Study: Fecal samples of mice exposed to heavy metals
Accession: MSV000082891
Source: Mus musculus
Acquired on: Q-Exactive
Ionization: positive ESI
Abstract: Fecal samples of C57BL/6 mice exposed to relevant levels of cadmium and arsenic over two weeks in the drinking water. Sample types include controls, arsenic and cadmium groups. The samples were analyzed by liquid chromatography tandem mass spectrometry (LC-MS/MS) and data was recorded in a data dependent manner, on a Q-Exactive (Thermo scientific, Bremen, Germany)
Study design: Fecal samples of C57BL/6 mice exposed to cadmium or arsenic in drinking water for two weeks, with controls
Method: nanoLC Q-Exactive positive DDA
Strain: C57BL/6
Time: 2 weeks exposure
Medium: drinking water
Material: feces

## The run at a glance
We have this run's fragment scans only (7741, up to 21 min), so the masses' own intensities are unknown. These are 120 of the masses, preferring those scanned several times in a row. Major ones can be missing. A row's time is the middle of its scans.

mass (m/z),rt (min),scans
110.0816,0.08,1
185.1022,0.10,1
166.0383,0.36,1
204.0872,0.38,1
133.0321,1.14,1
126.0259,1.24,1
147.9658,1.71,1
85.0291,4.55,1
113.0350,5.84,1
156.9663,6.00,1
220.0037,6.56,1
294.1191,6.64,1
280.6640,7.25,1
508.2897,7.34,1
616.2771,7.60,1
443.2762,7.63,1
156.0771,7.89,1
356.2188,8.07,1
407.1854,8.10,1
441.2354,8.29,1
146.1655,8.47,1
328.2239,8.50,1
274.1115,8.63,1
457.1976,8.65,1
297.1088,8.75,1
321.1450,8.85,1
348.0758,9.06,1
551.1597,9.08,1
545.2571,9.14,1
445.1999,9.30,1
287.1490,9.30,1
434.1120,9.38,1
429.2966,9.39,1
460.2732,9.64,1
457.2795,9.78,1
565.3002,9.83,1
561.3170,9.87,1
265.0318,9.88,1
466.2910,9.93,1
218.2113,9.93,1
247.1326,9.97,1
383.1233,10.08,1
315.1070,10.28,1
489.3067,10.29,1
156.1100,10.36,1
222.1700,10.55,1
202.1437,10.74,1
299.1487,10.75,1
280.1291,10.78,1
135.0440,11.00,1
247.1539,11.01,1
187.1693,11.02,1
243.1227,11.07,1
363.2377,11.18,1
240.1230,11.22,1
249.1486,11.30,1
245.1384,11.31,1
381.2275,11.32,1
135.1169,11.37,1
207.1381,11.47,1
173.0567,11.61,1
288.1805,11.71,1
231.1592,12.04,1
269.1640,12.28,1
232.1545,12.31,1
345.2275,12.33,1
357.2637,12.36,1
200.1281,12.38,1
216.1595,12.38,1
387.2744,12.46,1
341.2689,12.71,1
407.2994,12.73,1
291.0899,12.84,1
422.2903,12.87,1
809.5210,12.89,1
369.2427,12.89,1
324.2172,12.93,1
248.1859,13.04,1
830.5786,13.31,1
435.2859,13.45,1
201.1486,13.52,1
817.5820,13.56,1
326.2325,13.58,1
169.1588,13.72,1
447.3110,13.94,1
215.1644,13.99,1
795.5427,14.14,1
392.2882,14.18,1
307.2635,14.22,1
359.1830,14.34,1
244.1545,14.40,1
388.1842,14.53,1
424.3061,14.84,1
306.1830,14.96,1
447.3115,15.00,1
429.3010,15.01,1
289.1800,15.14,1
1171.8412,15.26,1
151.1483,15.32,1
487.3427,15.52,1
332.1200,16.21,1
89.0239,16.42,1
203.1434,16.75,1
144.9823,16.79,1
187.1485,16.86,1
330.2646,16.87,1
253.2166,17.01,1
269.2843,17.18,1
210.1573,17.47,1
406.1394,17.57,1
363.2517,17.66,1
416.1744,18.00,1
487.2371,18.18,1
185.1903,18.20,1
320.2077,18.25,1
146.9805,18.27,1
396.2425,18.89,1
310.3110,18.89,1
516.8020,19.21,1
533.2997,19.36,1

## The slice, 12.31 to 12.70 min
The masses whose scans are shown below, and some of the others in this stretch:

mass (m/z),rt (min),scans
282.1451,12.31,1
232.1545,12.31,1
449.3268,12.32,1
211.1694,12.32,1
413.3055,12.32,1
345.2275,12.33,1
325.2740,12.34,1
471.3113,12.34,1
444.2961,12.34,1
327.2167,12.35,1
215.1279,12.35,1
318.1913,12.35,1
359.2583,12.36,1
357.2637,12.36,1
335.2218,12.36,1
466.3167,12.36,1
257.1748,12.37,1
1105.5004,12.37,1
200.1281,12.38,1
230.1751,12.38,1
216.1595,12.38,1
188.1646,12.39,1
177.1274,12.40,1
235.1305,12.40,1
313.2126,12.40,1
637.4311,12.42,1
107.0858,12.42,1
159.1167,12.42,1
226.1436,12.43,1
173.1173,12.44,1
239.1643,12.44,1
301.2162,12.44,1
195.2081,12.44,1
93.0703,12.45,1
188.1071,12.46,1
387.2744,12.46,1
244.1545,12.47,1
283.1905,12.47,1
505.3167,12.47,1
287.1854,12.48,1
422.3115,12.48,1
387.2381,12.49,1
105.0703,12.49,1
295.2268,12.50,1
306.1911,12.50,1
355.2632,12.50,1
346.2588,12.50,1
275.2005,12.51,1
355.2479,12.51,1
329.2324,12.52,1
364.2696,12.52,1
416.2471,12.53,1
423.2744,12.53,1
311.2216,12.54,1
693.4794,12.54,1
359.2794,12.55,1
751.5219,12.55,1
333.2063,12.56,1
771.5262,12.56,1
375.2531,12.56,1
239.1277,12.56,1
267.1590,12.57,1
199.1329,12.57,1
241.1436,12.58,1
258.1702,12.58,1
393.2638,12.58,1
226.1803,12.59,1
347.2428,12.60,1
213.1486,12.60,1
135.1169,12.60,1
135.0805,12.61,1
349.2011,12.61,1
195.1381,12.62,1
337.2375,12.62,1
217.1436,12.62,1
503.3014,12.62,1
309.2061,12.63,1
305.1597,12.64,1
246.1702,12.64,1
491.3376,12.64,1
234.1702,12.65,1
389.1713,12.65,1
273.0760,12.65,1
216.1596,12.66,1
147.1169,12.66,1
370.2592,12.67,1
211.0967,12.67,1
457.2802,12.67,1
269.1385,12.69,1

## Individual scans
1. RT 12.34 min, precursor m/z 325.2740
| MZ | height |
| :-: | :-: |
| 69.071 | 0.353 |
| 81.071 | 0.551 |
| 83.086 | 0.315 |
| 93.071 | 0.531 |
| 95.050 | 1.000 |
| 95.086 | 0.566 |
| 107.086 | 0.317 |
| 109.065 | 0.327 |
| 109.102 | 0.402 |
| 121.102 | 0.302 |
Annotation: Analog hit: Chaulmoogric Acid | O=C(O)CCCCCCCCCCCCC1C=CCC1 | [M+H]+ | delta +44.0262 | +C2H4O. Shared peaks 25, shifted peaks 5. Likely C20H36O3, observed as [M+H]+. The link is tentative.
Peak formulas, by exact mass: 69.071 C5H9+; 81.071 C6H9+; 83.086 C6H11+; 93.071 C7H9+; 95.050 C6H7O+; 95.086 C7H11+; 107.086 C8H11+; 109.065 C7H9O+; 109.102 C8H13+; 121.102 C9H13+

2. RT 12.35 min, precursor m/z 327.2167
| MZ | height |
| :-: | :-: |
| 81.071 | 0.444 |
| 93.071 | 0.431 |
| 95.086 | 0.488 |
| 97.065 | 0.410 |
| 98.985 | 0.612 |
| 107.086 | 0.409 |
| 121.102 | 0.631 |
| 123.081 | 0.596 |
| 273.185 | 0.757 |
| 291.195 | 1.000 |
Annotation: Likely formula C18H30O5 ([M+H]+, ion C18H31O5+).
Peak formulas, by exact mass: 81.071 C6H9+; 93.071 C7H9+; 95.086 C7H11+; 97.065 C6H9O+; 107.086 C8H11+; 121.102 C9H13+; 123.081 C8H11O+; 273.185 C18H25O2+; 291.195 C18H27O3+

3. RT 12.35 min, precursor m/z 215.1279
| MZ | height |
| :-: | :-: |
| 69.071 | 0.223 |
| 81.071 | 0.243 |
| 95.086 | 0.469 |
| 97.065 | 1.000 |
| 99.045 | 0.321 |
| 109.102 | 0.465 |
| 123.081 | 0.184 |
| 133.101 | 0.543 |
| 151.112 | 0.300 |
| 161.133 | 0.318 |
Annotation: Likely formula C11H18O4 ([M+H]+, ion C11H19O4+).
Peak formulas, by exact mass: 69.071 C5H9+; 81.071 C6H9+; 95.086 C7H11+; 97.065 C6H9O+; 99.045 C5H7O2+; 109.102 C8H13+; 123.081 C8H11O+; 133.101 C10H13+; 151.112 C10H15O+

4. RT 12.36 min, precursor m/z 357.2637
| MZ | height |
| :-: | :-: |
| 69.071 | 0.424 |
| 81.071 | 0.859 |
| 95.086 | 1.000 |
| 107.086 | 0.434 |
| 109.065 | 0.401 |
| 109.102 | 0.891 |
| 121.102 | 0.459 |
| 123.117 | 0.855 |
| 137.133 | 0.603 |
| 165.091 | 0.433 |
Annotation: The ion is C20H37O5+.
Peak formulas, by exact mass: 69.071 C5H9+; 81.071 C6H9+; 95.086 C7H11+; 107.086 C8H11+; 109.065 C7H9O+; 109.102 C8H13+; 121.102 C9H13+; 123.117 C9H15+; 137.133 C10H17+; 165.091 C10H13O2+

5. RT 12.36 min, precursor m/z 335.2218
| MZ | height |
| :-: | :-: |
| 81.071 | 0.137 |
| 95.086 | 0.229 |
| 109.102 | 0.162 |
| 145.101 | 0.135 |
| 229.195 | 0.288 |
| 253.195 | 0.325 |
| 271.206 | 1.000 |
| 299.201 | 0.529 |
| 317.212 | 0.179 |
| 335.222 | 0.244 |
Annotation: Likely formula C20H30O4 ([M+H]+, ion C20H31O4+).
Peak formulas, by exact mass: 81.071 C6H9+; 95.086 C7H11+; 109.102 C8H13+; 145.101 C11H13+; 229.195 C17H25+; 253.195 C19H25+; 271.206 C19H27O+; 299.201 C20H27O2+; 317.212 C20H29O3+; 335.222 C20H31O4+ (precursor)
Possible structures for C20H30O4 [M+H]+ (probability): C=CC1(C)CC(O)C2(CCC3C(C)(C(=O)O)CCCC3(C)C2=O)C1 0.17; none of these 0.83

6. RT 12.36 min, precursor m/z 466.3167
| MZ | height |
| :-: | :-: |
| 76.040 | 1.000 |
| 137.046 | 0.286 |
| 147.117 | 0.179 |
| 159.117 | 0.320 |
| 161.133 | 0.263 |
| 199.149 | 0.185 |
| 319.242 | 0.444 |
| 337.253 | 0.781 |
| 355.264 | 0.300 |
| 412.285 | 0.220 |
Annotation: [M+H]+ of C26H43NO6. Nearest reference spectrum glycocholic acid, OC(=O)CNC(=O)CCC(C)C1CCC2C3C(O)CC4CC(O)CCC4(C)C3CC(O)C12C; the fit is partial, so an isomer is as likely. Ambiguous: glycohyocholic acid (CC(CCC(=O)NCC(=O)O)C1CCC2C3C(O)C(O)C4CC(O)CCC4(C)C3CCC12C) fits too.
Peak formulas, by exact mass: 76.040 C2H6NO2+; 147.117 C11H15+; 159.117 C12H15+; 161.133 C12H17+; 199.149 C15H19+; 319.242 C24H31+; 337.253 C24H33O+; 355.264 C24H35O2+; 412.285 C26H38NO3+

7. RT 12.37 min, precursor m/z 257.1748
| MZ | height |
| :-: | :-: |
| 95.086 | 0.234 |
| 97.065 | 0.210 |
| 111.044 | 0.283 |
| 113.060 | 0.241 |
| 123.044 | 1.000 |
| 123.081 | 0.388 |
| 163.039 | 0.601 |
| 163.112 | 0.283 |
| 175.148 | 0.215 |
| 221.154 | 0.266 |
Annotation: Likely formula C14H24O4 ([M+H]+, ion C14H25O4+).
Peak formulas, by exact mass: 95.086 C7H11+; 97.065 C6H9O+; 111.044 C6H7O2+; 113.060 C6H9O2+; 123.044 C7H7O2+; 123.081 C8H11O+; 163.112 C11H15O+; 175.148 C13H19+; 221.154 C14H21O2+

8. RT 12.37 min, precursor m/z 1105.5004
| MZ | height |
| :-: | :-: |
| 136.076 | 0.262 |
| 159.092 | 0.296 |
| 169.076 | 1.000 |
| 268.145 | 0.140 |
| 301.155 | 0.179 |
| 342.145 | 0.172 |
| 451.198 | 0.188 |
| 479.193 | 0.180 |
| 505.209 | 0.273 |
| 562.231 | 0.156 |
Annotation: Best formula C56H68N10O14 as [M+H]+; not identified further.
Peak formulas, by exact mass: 136.076 C8H10NO+; 159.092 C10H11N2+; 169.076 C11H9N2+; 268.145 C16H18N3O+

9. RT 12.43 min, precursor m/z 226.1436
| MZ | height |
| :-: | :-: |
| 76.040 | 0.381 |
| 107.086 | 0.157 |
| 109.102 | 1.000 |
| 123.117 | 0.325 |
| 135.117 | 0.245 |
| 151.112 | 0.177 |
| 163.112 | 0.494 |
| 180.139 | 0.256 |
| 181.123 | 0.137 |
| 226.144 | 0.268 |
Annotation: The ion is C12H20NO3+. Likely class: Carboxylic acids and derivatives.
Peak formulas, by exact mass: 76.040 C2H6NO2+; 107.086 C8H11+; 109.102 C8H13+; 123.117 C9H15+; 135.117 C10H15+; 151.112 C10H15O+; 163.112 C11H15O+; 180.139 C11H18NO+; 181.123 C11H17O2+; 226.144 C12H20NO3+ (precursor)
Possible structures for C12H19NO3 [M+H]+ (probability): 2-(3,7-dimethylocta-2,6-dienoylamino)acetic acid, CC(C)=CCCC(C)=CC(=O)NCC(=O)O (in silico) 0.12; (2-amino-2-oxoethyl) 3,7-dimethylocta-2,6-dienoate, CC(C)=CCCC(C)=CC(=O)OCC(N)=O 0.03; 2-(2-aminoacetyl)-3,7-dimethylocta-2,6-dienoic acid, CC(C)=CCCC(C)=C(C(=O)O)C(=O)CN 0.03; none of these 0.82

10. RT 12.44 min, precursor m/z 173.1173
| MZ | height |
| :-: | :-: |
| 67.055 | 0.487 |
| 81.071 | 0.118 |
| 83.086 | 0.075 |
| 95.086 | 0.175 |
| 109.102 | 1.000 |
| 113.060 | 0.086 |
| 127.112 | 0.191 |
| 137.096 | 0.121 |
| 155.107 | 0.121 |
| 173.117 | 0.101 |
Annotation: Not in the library, but it fragments like FA 9:2 offset by +18.0106 = +H2O. (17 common, 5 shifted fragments) That gives C9H17O3+. Likely change: water added: a hydrated form, or a less dehydrated ion of the same compound. The formula is firmer than the structure.
Peak formulas, by exact mass: 67.055 C5H7+; 81.071 C6H9+; 83.086 C6H11+; 95.086 C7H11+; 109.102 C8H13+; 113.060 C6H9O2+; 127.112 C8H15O+; 137.096 C9H13O+; 155.107 C9H15O2+; 173.117 C9H17O3+ (precursor)

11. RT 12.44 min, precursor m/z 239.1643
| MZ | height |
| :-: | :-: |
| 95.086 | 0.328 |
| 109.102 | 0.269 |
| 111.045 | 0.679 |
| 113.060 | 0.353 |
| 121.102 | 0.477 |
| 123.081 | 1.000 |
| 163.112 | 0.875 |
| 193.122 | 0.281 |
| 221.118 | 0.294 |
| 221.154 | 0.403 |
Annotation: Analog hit: Walleminone | C=C1CC(O)C(O)C(C)C(=O)CC2C1CC2(C)C | [M+H]+ | delta -14.0157 | -CH2. (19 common, 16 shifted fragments) Formula C14H22O3, [M+H]+. The link is tentative.
Peak formulas, by exact mass: 95.086 C7H11+; 109.102 C8H13+; 111.045 C6H7O2+; 121.102 C9H13+; 123.081 C8H11O+; 163.112 C11H15O+; 221.154 C14H21O2+

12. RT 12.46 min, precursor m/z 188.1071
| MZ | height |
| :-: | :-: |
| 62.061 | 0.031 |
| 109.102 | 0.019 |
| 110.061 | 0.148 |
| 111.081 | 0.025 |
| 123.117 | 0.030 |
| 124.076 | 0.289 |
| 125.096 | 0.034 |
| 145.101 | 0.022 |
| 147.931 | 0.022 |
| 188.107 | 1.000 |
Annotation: The ion is C12H14NO+.
Peak formulas, by exact mass: 62.061 C2H8NO+; 110.061 C6H8NO+; 111.081 C7H11O+; 124.076 C7H10NO+; 145.101 C11H13+; 188.107 C12H14NO+ (precursor)

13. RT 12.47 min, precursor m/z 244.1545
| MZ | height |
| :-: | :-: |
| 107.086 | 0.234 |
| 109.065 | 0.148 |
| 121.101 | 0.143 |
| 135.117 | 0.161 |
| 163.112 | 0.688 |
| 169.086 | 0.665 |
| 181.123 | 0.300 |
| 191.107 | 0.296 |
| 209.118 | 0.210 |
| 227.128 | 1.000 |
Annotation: The ion is C12H22NO4+.
Peak formulas, by exact mass: 107.086 C8H11+; 109.065 C7H9O+; 121.101 C9H13+; 135.117 C10H15+; 163.112 C11H15O+; 169.086 C9H13O3+; 181.123 C11H17O2+; 191.107 C12H15O2+; 209.118 C12H17O3+; 227.128 C12H19O4+

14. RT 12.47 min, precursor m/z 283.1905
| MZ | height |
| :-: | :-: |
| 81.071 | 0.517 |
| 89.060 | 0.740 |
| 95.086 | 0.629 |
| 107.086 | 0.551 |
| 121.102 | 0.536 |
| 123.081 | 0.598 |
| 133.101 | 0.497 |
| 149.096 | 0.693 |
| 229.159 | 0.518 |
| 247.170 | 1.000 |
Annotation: Likely formula C16H26O4 ([M+H]+, ion C16H27O4+).
Peak formulas, by exact mass: 81.071 C6H9+; 95.086 C7H11+; 107.086 C8H11+; 121.102 C9H13+; 123.081 C8H11O+; 133.101 C10H13+; 149.096 C10H13O+; 229.159 C16H21O+; 247.170 C16H23O2+

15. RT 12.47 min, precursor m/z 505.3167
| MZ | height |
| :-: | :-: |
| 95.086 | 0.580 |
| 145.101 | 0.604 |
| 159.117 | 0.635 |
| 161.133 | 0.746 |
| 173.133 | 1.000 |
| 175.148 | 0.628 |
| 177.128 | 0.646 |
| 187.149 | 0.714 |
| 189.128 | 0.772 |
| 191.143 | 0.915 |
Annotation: Likely formula C29H44O7 ([M+H]+, ion C29H45O7+).
Peak formulas, by exact mass: 95.086 C7H11+; 145.101 C11H13+; 159.117 C12H15+; 161.133 C12H17+; 173.133 C13H17+; 175.148 C13H19+; 177.128 C12H17O+; 187.149 C14H19+; 189.128 C13H17O+; 191.143 C13H19O+

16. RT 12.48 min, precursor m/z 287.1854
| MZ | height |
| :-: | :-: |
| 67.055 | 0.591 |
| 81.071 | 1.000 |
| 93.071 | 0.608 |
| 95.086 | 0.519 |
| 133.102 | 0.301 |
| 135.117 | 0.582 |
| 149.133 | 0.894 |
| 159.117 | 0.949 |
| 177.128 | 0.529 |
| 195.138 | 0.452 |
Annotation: The ion is C15H27O5+.
Peak formulas, by exact mass: 67.055 C5H7+; 81.071 C6H9+; 93.071 C7H9+; 95.086 C7H11+; 133.102 C10H13+; 135.117 C10H15+; 149.133 C11H17+; 159.117 C12H15+; 177.128 C12H17O+; 195.138 C12H19O2+

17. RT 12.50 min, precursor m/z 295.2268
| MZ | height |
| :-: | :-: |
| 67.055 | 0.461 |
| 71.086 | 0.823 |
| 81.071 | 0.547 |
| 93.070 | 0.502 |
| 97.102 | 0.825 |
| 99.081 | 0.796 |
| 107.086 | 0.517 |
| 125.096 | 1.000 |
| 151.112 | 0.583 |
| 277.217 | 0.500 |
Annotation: The ion is C18H31O3+.
Peak formulas, by exact mass: 67.055 C5H7+; 71.086 C5H11+; 81.071 C6H9+; 93.070 C7H9+; 97.102 C7H13+; 99.081 C6H11O+; 107.086 C8H11+; 125.096 C8H13O+; 151.112 C10H15O+; 277.217 C18H29O2+

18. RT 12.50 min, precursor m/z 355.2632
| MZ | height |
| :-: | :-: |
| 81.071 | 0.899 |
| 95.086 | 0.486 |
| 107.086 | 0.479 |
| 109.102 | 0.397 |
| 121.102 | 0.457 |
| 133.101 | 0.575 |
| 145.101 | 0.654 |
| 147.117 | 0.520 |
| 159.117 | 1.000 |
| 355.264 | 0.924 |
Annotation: Ion formula probably C24H35O2+.
Peak formulas, by exact mass: 81.071 C6H9+; 95.086 C7H11+; 107.086 C8H11+; 109.102 C8H13+; 121.102 C9H13+; 133.101 C10H13+; 145.101 C11H13+; 147.117 C11H15+; 159.117 C12H15+; 355.264 C24H35O2+ (precursor)

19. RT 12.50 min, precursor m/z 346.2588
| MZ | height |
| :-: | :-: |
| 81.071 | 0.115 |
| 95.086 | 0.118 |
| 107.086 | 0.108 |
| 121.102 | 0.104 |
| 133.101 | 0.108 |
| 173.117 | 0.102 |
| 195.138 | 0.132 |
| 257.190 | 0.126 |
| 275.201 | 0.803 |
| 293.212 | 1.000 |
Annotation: Likely formula C18H32O5 ([M+NH4]+, ion C18H36NO5+).
Peak formulas, by exact mass: 81.071 C6H9+; 95.086 C7H11+; 107.086 C8H11+; 121.102 C9H13+; 133.101 C10H13+; 173.117 C9H17O3+; 257.190 C18H25O+; 275.201 C18H27O2+; 293.212 C18H29O3+

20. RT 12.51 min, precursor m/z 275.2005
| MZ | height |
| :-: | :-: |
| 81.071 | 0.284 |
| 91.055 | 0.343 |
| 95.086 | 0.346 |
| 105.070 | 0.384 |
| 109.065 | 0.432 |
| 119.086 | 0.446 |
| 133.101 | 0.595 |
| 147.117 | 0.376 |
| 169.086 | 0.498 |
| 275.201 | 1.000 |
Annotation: The ion is C18H27O2+. Likely class: Fatty Acyls. May be an in-source fragment.
Peak formulas, by exact mass: 81.071 C6H9+; 91.055 C7H7+; 95.086 C7H11+; 105.070 C8H9+; 109.065 C7H9O+; 119.086 C9H11+; 133.101 C10H13+; 147.117 C11H15+; 275.201 C18H27O2+ (precursor)

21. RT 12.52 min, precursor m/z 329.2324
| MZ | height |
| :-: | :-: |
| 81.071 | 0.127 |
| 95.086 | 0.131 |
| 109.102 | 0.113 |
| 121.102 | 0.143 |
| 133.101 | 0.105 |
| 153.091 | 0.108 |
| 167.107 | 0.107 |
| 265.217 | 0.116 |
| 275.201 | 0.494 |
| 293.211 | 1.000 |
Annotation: Comes out with scan 19, and the two masses fit one molecule, C18H32O5, as [M+NH4]+ there and [M+H]+ here. The ion is then C18H33O5+.
Peak formulas, by exact mass: 81.071 C6H9+; 95.086 C7H11+; 109.102 C8H13+; 121.102 C9H13+; 133.101 C10H13+; 153.091 C9H13O2+; 167.107 C10H15O2+; 265.217 C17H29O2+; 275.201 C18H27O2+; 293.211 C18H29O3+

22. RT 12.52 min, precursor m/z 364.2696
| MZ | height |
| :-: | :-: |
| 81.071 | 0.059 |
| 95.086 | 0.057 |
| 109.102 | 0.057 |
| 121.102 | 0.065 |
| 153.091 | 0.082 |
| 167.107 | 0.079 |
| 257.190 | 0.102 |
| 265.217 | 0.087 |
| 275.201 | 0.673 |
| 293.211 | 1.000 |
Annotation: Likely formula C18H34O6 ([M+NH4]+, ion C18H38NO6+).
Peak formulas, by exact mass: 81.071 C6H9+; 95.086 C7H11+; 109.102 C8H13+; 121.102 C9H13+; 153.091 C9H13O2+; 167.107 C10H15O2+; 265.217 C17H29O2+; 275.201 C18H27O2+; 293.211 C18H29O3+
Possible structures for C18H34O6 [M+NH4]+ (probability): Phloionic acid, O=C(O)CCCCCCCC(O)C(O)CCCCCCCC(=O)O 0.46; none of these 0.54

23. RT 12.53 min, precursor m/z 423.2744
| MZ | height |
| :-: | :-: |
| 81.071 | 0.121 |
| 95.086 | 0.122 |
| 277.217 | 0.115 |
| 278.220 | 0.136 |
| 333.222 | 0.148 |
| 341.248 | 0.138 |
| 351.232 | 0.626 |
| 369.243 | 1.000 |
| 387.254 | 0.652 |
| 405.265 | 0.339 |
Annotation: Likely formula C24H38O6 ([M+H]+, ion C24H39O6+). Likely class: Steroids and steroid derivatives.
Peak formulas, by exact mass: 81.071 C6H9+; 95.086 C7H11+; 277.217 C18H29O2+; 333.222 C24H29O+; 341.248 C23H33O2+; 351.232 C24H31O2+; 369.243 C24H33O3+; 387.254 C24H35O4+; 405.265 C24H37O5+
Possible structures for C24H38O6 [M+H]+ (probability): CC(CCC(=O)O)C1CCC2C3C(O)CC4CC(O)CCC4(C)C3C(=O)C(O)C12C 0.16; CC(CCC(=O)O)C1CCC2C3C(=O)C(O)C4CC(O)CCC4(C)C3CC(O)C12C 0.13; none of these 0.71

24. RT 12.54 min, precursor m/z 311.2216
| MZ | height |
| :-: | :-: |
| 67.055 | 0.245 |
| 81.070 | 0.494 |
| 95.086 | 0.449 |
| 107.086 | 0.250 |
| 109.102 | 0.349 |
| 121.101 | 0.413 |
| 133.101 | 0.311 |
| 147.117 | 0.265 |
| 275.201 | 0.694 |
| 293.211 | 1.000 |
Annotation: The ion is C18H31O4+. Likely class: Fatty Acyls.
Peak formulas, by exact mass: 67.055 C5H7+; 81.070 C6H9+; 95.086 C7H11+; 107.086 C8H11+; 109.102 C8H13+; 121.101 C9H13+; 133.101 C10H13+; 147.117 C11H15+; 275.201 C18H27O2+; 293.211 C18H29O3+

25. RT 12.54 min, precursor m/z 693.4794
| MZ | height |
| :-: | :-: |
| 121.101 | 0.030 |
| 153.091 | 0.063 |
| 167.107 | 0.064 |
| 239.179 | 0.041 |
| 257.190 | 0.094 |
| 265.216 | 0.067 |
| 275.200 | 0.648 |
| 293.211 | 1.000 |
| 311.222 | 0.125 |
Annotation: Elutes with scan 22, and the two masses fit one molecule, C18H34O6, as [M+NH4]+ there and [2M+H]+ here. That would make the ion C36H69O12+.
Peak formulas, by exact mass: 153.091 C9H13O2+; 167.107 C10H15O2+; 239.179 C18H23+; 257.190 C18H25O+; 265.216 C17H29O2+; 275.200 C18H27O2+; 293.211 C18H29O3+; 311.222 C18H31O4+
Possible structures for C18H34O6 [2M+H]+ (probability): Phloionic acid, O=C(O)CCCCCCCC(O)C(O)CCCCCCCC(=O)O 0.20; none of these 0.80

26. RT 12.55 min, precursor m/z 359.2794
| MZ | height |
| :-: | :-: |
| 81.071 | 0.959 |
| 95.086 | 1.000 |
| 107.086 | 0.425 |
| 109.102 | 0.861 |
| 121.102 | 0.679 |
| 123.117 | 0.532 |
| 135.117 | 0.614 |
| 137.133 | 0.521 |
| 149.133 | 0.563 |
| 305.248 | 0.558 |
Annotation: Likely formula C20H38O5 ([M+H]+, ion C20H39O5+).
Peak formulas, by exact mass: 81.071 C6H9+; 95.086 C7H11+; 107.086 C8H11+; 109.102 C8H13+; 121.102 C9H13+; 123.117 C9H15+; 135.117 C10H15+; 137.133 C10H17+; 149.133 C11H17+; 305.248 C20H33O2+

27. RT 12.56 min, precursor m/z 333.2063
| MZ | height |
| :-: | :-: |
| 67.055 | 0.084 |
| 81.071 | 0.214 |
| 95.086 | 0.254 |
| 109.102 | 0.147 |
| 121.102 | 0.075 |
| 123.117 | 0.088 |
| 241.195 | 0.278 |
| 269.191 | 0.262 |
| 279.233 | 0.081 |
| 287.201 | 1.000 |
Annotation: Likely formula C20H28O4 ([M+H]+, ion C20H29O4+).
Peak formulas, by exact mass: 67.055 C5H7+; 81.071 C6H9+; 95.086 C7H11+; 109.102 C8H13+; 121.102 C9H13+; 123.117 C9H15+; 241.195 C18H25+; 269.191 C19H25O+; 287.201 C19H27O2+
Possible structures for C20H28O4 [M+H]+ (probability): Gibberellin A12, C=C1CC23CC1CCC2C1(C)CCCC(C)(C(=O)O)C1C3C(=O)O 0.09; pinusolidic acid, C=C1CCC2C(C)(C(=O)O)CCCC2(C)C1CCC1=CCOC1=O 0.03; none of these 0.88

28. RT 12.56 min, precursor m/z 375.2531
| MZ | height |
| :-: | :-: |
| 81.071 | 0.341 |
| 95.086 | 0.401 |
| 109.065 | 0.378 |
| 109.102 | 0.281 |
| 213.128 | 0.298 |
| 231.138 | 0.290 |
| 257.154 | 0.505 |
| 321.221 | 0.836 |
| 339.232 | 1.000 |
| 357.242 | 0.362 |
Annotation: The ion is C23H35O4+. Likely class: Steroids and steroid derivatives.
Peak formulas, by exact mass: 81.071 C6H9+; 95.086 C7H11+; 109.065 C7H9O+; 109.102 C8H13+; 213.128 C15H17O+; 231.138 C15H19O2+; 257.154 C17H21O2+; 321.221 C23H29O+; 339.232 C23H31O2+

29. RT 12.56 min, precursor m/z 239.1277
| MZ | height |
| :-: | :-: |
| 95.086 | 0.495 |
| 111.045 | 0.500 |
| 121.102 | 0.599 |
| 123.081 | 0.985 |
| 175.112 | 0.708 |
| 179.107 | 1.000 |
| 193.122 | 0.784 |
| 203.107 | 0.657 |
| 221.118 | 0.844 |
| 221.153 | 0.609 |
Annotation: Likely formula C13H18O4 ([M+H]+, ion C13H19O4+).
Peak formulas, by exact mass: 95.086 C7H11+; 111.045 C6H7O2+; 121.102 C9H13+; 123.081 C8H11O+; 175.112 C12H15O+; 179.107 C11H15O2+; 193.122 C12H17O2+; 203.107 C13H15O2+; 221.118 C13H17O3+

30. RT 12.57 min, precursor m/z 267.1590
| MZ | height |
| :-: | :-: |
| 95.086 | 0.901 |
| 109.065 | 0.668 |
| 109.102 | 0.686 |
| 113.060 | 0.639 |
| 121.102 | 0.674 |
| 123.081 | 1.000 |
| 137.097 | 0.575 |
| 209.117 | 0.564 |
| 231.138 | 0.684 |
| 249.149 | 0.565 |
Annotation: The ion is C15H23O4+.
Peak formulas, by exact mass: 95.086 C7H11+; 109.065 C7H9O+; 109.102 C8H13+; 113.060 C6H9O2+; 121.102 C9H13+; 123.081 C8H11O+; 137.097 C9H13O+; 209.117 C12H17O3+; 231.138 C15H19O2+; 249.149 C15H21O3+
Possible structures (probability): Dihydroartemisinin, CC1CCC2C(C)C(O)OC3OC4(C)CCC1C32OO4 as [M+H-H2O]+ 0.08; CC1=COC2OC3(C)CCC4C(C)CCC1C24OO3 as [M+H]+ 0.05; Deoxyartemisinin, CC1CCC2C(C)C(=O)OC3OC4(C)CCC1C32O4 as [M+H]+ 0.04; none of these 0.83

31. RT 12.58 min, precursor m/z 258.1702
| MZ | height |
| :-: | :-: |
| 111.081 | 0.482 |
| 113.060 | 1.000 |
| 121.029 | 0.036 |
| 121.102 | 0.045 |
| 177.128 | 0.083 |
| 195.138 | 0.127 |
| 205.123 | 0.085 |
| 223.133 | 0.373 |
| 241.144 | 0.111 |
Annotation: The ion is C13H24NO4+. Likely class: Lactones.
Peak formulas, by exact mass: 111.081 C7H11O+; 113.060 C6H9O2+; 121.102 C9H13+; 177.128 C12H17O+; 195.138 C12H19O2+; 205.123 C13H17O2+; 223.133 C13H19O3+; 241.144 C13H21O4+

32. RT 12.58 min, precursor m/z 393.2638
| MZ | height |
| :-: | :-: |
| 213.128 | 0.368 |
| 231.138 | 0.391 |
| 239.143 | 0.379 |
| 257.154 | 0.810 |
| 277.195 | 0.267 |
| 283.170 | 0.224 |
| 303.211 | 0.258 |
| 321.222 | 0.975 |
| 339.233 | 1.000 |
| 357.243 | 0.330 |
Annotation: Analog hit: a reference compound | CC(C=CC(=O)O)C1CCC2C3C(O)C(O)C4CC(O)CCC4(C)C3CCC12C | [M+H]+ | delta -14.0157 | -CH2. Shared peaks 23, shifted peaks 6. Formula C23H36O5, [M+H]+. Treat the relationship as a lead only.
Peak formulas, by exact mass: 213.128 C15H17O+; 231.138 C15H19O2+; 277.195 C21H25+; 303.211 C23H27+; 321.222 C23H29O+; 339.233 C23H31O2+; 357.243 C23H33O3+

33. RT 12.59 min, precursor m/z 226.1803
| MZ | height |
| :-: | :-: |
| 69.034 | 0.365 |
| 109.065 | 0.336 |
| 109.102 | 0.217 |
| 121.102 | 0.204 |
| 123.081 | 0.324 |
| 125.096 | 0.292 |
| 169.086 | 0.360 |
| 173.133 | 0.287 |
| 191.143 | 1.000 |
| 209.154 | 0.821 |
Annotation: The ion is C13H24NO2+.
Peak formulas, by exact mass: 69.034 C4H5O+; 109.065 C7H9O+; 109.102 C8H13+; 121.102 C9H13+; 123.081 C8H11O+; 125.096 C8H13O+; 173.133 C13H17+; 191.143 C13H19O+; 209.154 C13H21O2+

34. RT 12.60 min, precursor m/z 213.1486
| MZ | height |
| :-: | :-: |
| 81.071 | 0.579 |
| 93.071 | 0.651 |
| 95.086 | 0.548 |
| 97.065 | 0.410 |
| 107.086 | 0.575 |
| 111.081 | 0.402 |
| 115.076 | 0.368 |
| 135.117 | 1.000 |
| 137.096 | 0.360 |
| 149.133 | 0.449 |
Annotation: The ion is C12H21O3+.
Peak formulas, by exact mass: 81.071 C6H9+; 93.071 C7H9+; 95.086 C7H11+; 97.065 C6H9O+; 107.086 C8H11+; 111.081 C7H11O+; 115.076 C6H11O2+; 135.117 C10H15+; 137.096 C9H13O+; 149.133 C11H17+

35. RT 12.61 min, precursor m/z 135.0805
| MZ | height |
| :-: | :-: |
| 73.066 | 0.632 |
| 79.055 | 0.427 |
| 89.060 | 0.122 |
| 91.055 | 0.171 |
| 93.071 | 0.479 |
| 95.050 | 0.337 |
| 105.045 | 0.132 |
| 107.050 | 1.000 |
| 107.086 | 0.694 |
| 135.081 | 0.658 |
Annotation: The ion is C9H11O+.
Peak formulas, by exact mass: 79.055 C6H7+; 91.055 C7H7+; 93.071 C7H9+; 95.050 C6H7O+; 107.050 C7H7O+; 107.086 C8H11+; 135.081 C9H11O+ (precursor)

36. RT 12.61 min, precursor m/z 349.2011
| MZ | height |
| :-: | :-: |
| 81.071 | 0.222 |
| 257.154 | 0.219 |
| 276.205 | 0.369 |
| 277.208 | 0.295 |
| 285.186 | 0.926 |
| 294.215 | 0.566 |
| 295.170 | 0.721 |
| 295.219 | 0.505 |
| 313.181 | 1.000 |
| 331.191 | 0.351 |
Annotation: The ion is C20H29O5+.
Peak formulas, by exact mass: 81.071 C6H9+; 257.154 C17H21O2+; 285.186 C19H25O2+; 295.170 C20H23O2+; 313.181 C20H25O3+; 331.191 C20H27O4+

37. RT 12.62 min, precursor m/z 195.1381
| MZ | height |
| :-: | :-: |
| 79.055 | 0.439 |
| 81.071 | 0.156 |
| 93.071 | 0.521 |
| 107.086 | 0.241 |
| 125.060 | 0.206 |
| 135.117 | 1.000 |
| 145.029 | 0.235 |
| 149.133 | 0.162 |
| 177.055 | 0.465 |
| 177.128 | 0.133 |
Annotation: The ion is C12H19O2+.
Peak formulas, by exact mass: 79.055 C6H7+; 81.071 C6H9+; 93.071 C7H9+; 107.086 C8H11+; 125.060 C7H9O2+; 135.117 C10H15+; 149.133 C11H17+; 177.128 C12H17O+

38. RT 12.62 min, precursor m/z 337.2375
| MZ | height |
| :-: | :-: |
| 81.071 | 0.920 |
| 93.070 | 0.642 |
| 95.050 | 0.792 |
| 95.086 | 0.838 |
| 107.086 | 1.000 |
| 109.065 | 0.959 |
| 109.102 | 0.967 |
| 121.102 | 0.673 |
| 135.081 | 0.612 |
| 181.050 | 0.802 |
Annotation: Likely formula C20H32O4 ([M+H]+, ion C20H33O4+).
Peak formulas, by exact mass: 81.071 C6H9+; 93.070 C7H9+; 95.050 C6H7O+; 95.086 C7H11+; 107.086 C8H11+; 109.065 C7H9O+; 109.102 C8H13+; 121.102 C9H13+; 135.081 C9H11O+; 181.050 C9H9O4+

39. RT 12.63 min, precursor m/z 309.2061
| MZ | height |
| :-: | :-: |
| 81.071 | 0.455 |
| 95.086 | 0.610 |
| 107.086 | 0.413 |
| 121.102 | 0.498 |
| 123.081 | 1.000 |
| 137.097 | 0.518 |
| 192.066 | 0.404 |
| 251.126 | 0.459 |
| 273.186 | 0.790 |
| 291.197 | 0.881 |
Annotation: The ion is C18H29O4+.
Peak formulas, by exact mass: 81.071 C6H9+; 95.086 C7H11+; 107.086 C8H11+; 121.102 C9H13+; 123.081 C8H11O+; 137.097 C9H13O+; 273.186 C18H25O2+; 291.197 C18H27O3+

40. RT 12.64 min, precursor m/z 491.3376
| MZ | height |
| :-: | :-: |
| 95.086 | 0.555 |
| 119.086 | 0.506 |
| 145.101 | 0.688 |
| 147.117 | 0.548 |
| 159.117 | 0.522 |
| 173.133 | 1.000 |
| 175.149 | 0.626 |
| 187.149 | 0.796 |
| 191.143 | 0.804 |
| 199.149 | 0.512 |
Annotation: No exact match. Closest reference: Gymnemagenin, CC1(C)CC2C3=CCC4C5(C)CCC(O)C(C)(CO)C5CCC4(C)C3(C)CC(O)C2(CO)C(O)C1O ([M+H]+ 507.3680), shifted by -16.0313 (-CH4). 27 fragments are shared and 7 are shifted. That gives C29H46O6 ([M+H]+). The link is tentative.
Peak formulas, by exact mass: 95.086 C7H11+; 119.086 C9H11+; 145.101 C11H13+; 147.117 C11H15+; 159.117 C12H15+; 173.133 C13H17+; 187.149 C14H19+; 191.143 C13H19O+; 199.149 C15H19+

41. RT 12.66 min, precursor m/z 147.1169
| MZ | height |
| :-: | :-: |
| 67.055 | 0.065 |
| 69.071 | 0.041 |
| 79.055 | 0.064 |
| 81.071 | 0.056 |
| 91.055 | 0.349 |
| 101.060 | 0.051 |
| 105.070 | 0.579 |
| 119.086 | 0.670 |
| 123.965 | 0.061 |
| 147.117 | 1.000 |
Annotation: The ion is C11H15+.
Peak formulas, by exact mass: 67.055 C5H7+; 69.071 C5H9+; 79.055 C6H7+; 81.071 C6H9+; 91.055 C7H7+; 105.070 C8H9+; 119.086 C9H11+; 147.117 C11H15+ (precursor)

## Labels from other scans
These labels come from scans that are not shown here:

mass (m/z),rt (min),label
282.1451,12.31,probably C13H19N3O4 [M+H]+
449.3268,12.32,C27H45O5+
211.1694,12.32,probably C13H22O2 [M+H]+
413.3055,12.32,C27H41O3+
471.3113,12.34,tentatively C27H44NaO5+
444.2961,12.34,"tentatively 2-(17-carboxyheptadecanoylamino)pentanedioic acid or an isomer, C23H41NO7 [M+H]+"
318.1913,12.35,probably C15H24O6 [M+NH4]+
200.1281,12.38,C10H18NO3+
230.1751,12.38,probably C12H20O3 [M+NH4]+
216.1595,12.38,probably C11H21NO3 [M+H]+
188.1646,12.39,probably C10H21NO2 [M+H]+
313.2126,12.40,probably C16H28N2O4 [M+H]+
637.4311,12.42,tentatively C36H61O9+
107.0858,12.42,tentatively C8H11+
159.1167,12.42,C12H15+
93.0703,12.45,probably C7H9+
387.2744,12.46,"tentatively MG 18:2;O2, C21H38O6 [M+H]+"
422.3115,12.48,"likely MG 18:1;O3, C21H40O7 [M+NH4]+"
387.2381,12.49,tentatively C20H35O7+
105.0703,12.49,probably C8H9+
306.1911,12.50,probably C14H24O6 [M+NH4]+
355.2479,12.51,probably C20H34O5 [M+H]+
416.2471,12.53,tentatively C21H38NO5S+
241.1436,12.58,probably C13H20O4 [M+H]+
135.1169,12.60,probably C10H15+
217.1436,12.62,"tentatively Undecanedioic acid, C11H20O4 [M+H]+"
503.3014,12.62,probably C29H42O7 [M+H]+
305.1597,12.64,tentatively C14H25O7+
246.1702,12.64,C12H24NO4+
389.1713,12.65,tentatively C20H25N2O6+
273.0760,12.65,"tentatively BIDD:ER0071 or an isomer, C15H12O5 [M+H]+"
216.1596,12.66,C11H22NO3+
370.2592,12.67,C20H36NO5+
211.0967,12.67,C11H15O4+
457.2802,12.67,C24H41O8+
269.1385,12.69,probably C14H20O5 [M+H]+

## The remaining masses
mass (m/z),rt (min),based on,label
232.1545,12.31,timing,probably [M+NH4]+ of the molecule that gives 215.1279 (C11H18O4)
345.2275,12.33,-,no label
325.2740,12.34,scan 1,probably C20H36O3 [M+H]+
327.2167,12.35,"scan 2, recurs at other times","probably C18H30O5 [M+H]+ (perhaps background, or a peak's tail)"
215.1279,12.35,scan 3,probably C11H18O4 [M+H]+
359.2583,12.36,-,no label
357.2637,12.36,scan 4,C20H37O5+
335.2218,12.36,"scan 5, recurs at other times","probably C20H30O4 [M+H]+ (perhaps background, or a peak's tail)"
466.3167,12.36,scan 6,"tentatively glycocholic acid or an isomer, C26H43NO6 [M+H]+"
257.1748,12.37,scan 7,probably C14H24O4 [M+H]+
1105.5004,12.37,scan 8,probably C56H68N10O14 [M+H]+
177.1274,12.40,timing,probably [M+H-2H2O]+ of the molecule that gives 230.1751 (C12H20O3)
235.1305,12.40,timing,probably [M+Na]+ of the molecule that gives 230.1751 (C12H20O3)
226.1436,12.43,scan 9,C12H20NO3+
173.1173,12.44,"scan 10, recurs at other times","C9H17O3+ (perhaps background, or a peak's tail)"
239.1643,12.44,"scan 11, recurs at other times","probably C14H22O3 [M+H]+ (perhaps background, or a peak's tail)"
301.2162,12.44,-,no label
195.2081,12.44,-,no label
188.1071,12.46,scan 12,C12H14NO+
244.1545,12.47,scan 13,C12H22NO4+
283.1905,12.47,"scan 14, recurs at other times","probably C16H26O4 [M+H]+ (perhaps background, or a peak's tail)"
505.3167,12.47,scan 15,probably C29H44O7 [M+H]+
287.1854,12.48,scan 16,C15H27O5+
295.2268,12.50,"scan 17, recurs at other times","C18H31O3+ (perhaps background, or a peak's tail)"
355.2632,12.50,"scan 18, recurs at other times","tentatively C24H35O2+ (perhaps background, or a peak's tail)"
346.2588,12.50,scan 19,probably C18H32O5 [M+NH4]+
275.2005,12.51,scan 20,C18H27O2+
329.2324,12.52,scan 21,C18H33O5+
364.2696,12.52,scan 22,probably C18H34O6 [M+NH4]+
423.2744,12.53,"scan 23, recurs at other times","probably C24H38O6 [M+H]+ (perhaps background, or a peak's tail)"
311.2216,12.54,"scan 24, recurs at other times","C18H31O4+ (perhaps background, or a peak's tail)"
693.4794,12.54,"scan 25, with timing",probably [2M+H]+ of the molecule that gives 364.2696 (C18H34O6)
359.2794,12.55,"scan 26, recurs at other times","probably C20H38O5 [M+H]+ (perhaps background, or a peak's tail)"
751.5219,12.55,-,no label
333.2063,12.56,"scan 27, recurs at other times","probably C20H28O4 [M+H]+ (perhaps background, or a peak's tail)"
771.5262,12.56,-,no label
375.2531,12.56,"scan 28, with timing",probably [M+H-H2O]+ of the molecule that gives 393.2638 (C23H36O5)
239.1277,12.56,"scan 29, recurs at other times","probably C13H18O4 [M+H]+ (perhaps background, or a peak's tail)"
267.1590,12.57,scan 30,C15H23O4+
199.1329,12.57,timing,probably [M+H-H2O]+ of the molecule that gives 217.1436 (tentatively Undecanedioic acid)
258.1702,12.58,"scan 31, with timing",probably [M+NH4]+ of the molecule that gives 241.1436 (C13H20O4)
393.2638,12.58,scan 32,probably C23H36O5 [M+H]+
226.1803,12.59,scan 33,C13H24NO2+
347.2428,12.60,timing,probably [M+H]+ of the molecule that gives 364.2696 (C18H34O6)
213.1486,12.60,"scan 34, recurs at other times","C12H21O3+ (perhaps background, or a peak's tail)"
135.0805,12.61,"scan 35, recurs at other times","C9H11O+ (perhaps background, or a peak's tail)"
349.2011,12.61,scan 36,C20H29O5+
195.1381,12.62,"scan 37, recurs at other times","C12H19O2+ (perhaps background, or a peak's tail)"
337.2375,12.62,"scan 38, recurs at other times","probably C20H32O4 [M+H]+ (perhaps background, or a peak's tail)"
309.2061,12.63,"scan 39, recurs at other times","C18H29O4+ (perhaps background, or a peak's tail)"
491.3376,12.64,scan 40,probably C29H46O6 [M+H]+
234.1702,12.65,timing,probably [M+NH4]+ of the molecule that gives 217.1436 (tentatively Undecanedioic acid)
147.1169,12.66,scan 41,C11H15+

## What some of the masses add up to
- At 12.35 min, 2 masses probably come from one molecule, C11H18O4: 215.1279 [M+H]+ and 232.1545 [M+NH4]+.
- At 12.38 min, 3 masses probably come from one molecule, C12H20O3: 230.1751 [M+NH4]+, 235.1305 [M+Na]+ and 177.1274 [M+H-2H2O]+.
- At 12.52 min, 3 masses probably come from one molecule, C18H34O6: 364.2696 [M+NH4]+, 347.2428 [M+H]+ and 693.4794 [2M+H]+.
- At 12.58 min, 2 masses probably come from one molecule, C13H20O4: 241.1436 [M+H]+ and 258.1702 [M+NH4]+.
- At 12.58 min, 2 masses probably come from one molecule, C23H36O5: 393.2638 [M+H]+ and 375.2531 [M+H-H2O]+.
- At 12.62 min, 3 masses probably come from one molecule, tentatively Undecanedioic acid (C11H20O4): 217.1436 [M+H]+, 234.1702 [M+NH4]+ and 199.1329 [M+H-H2O]+.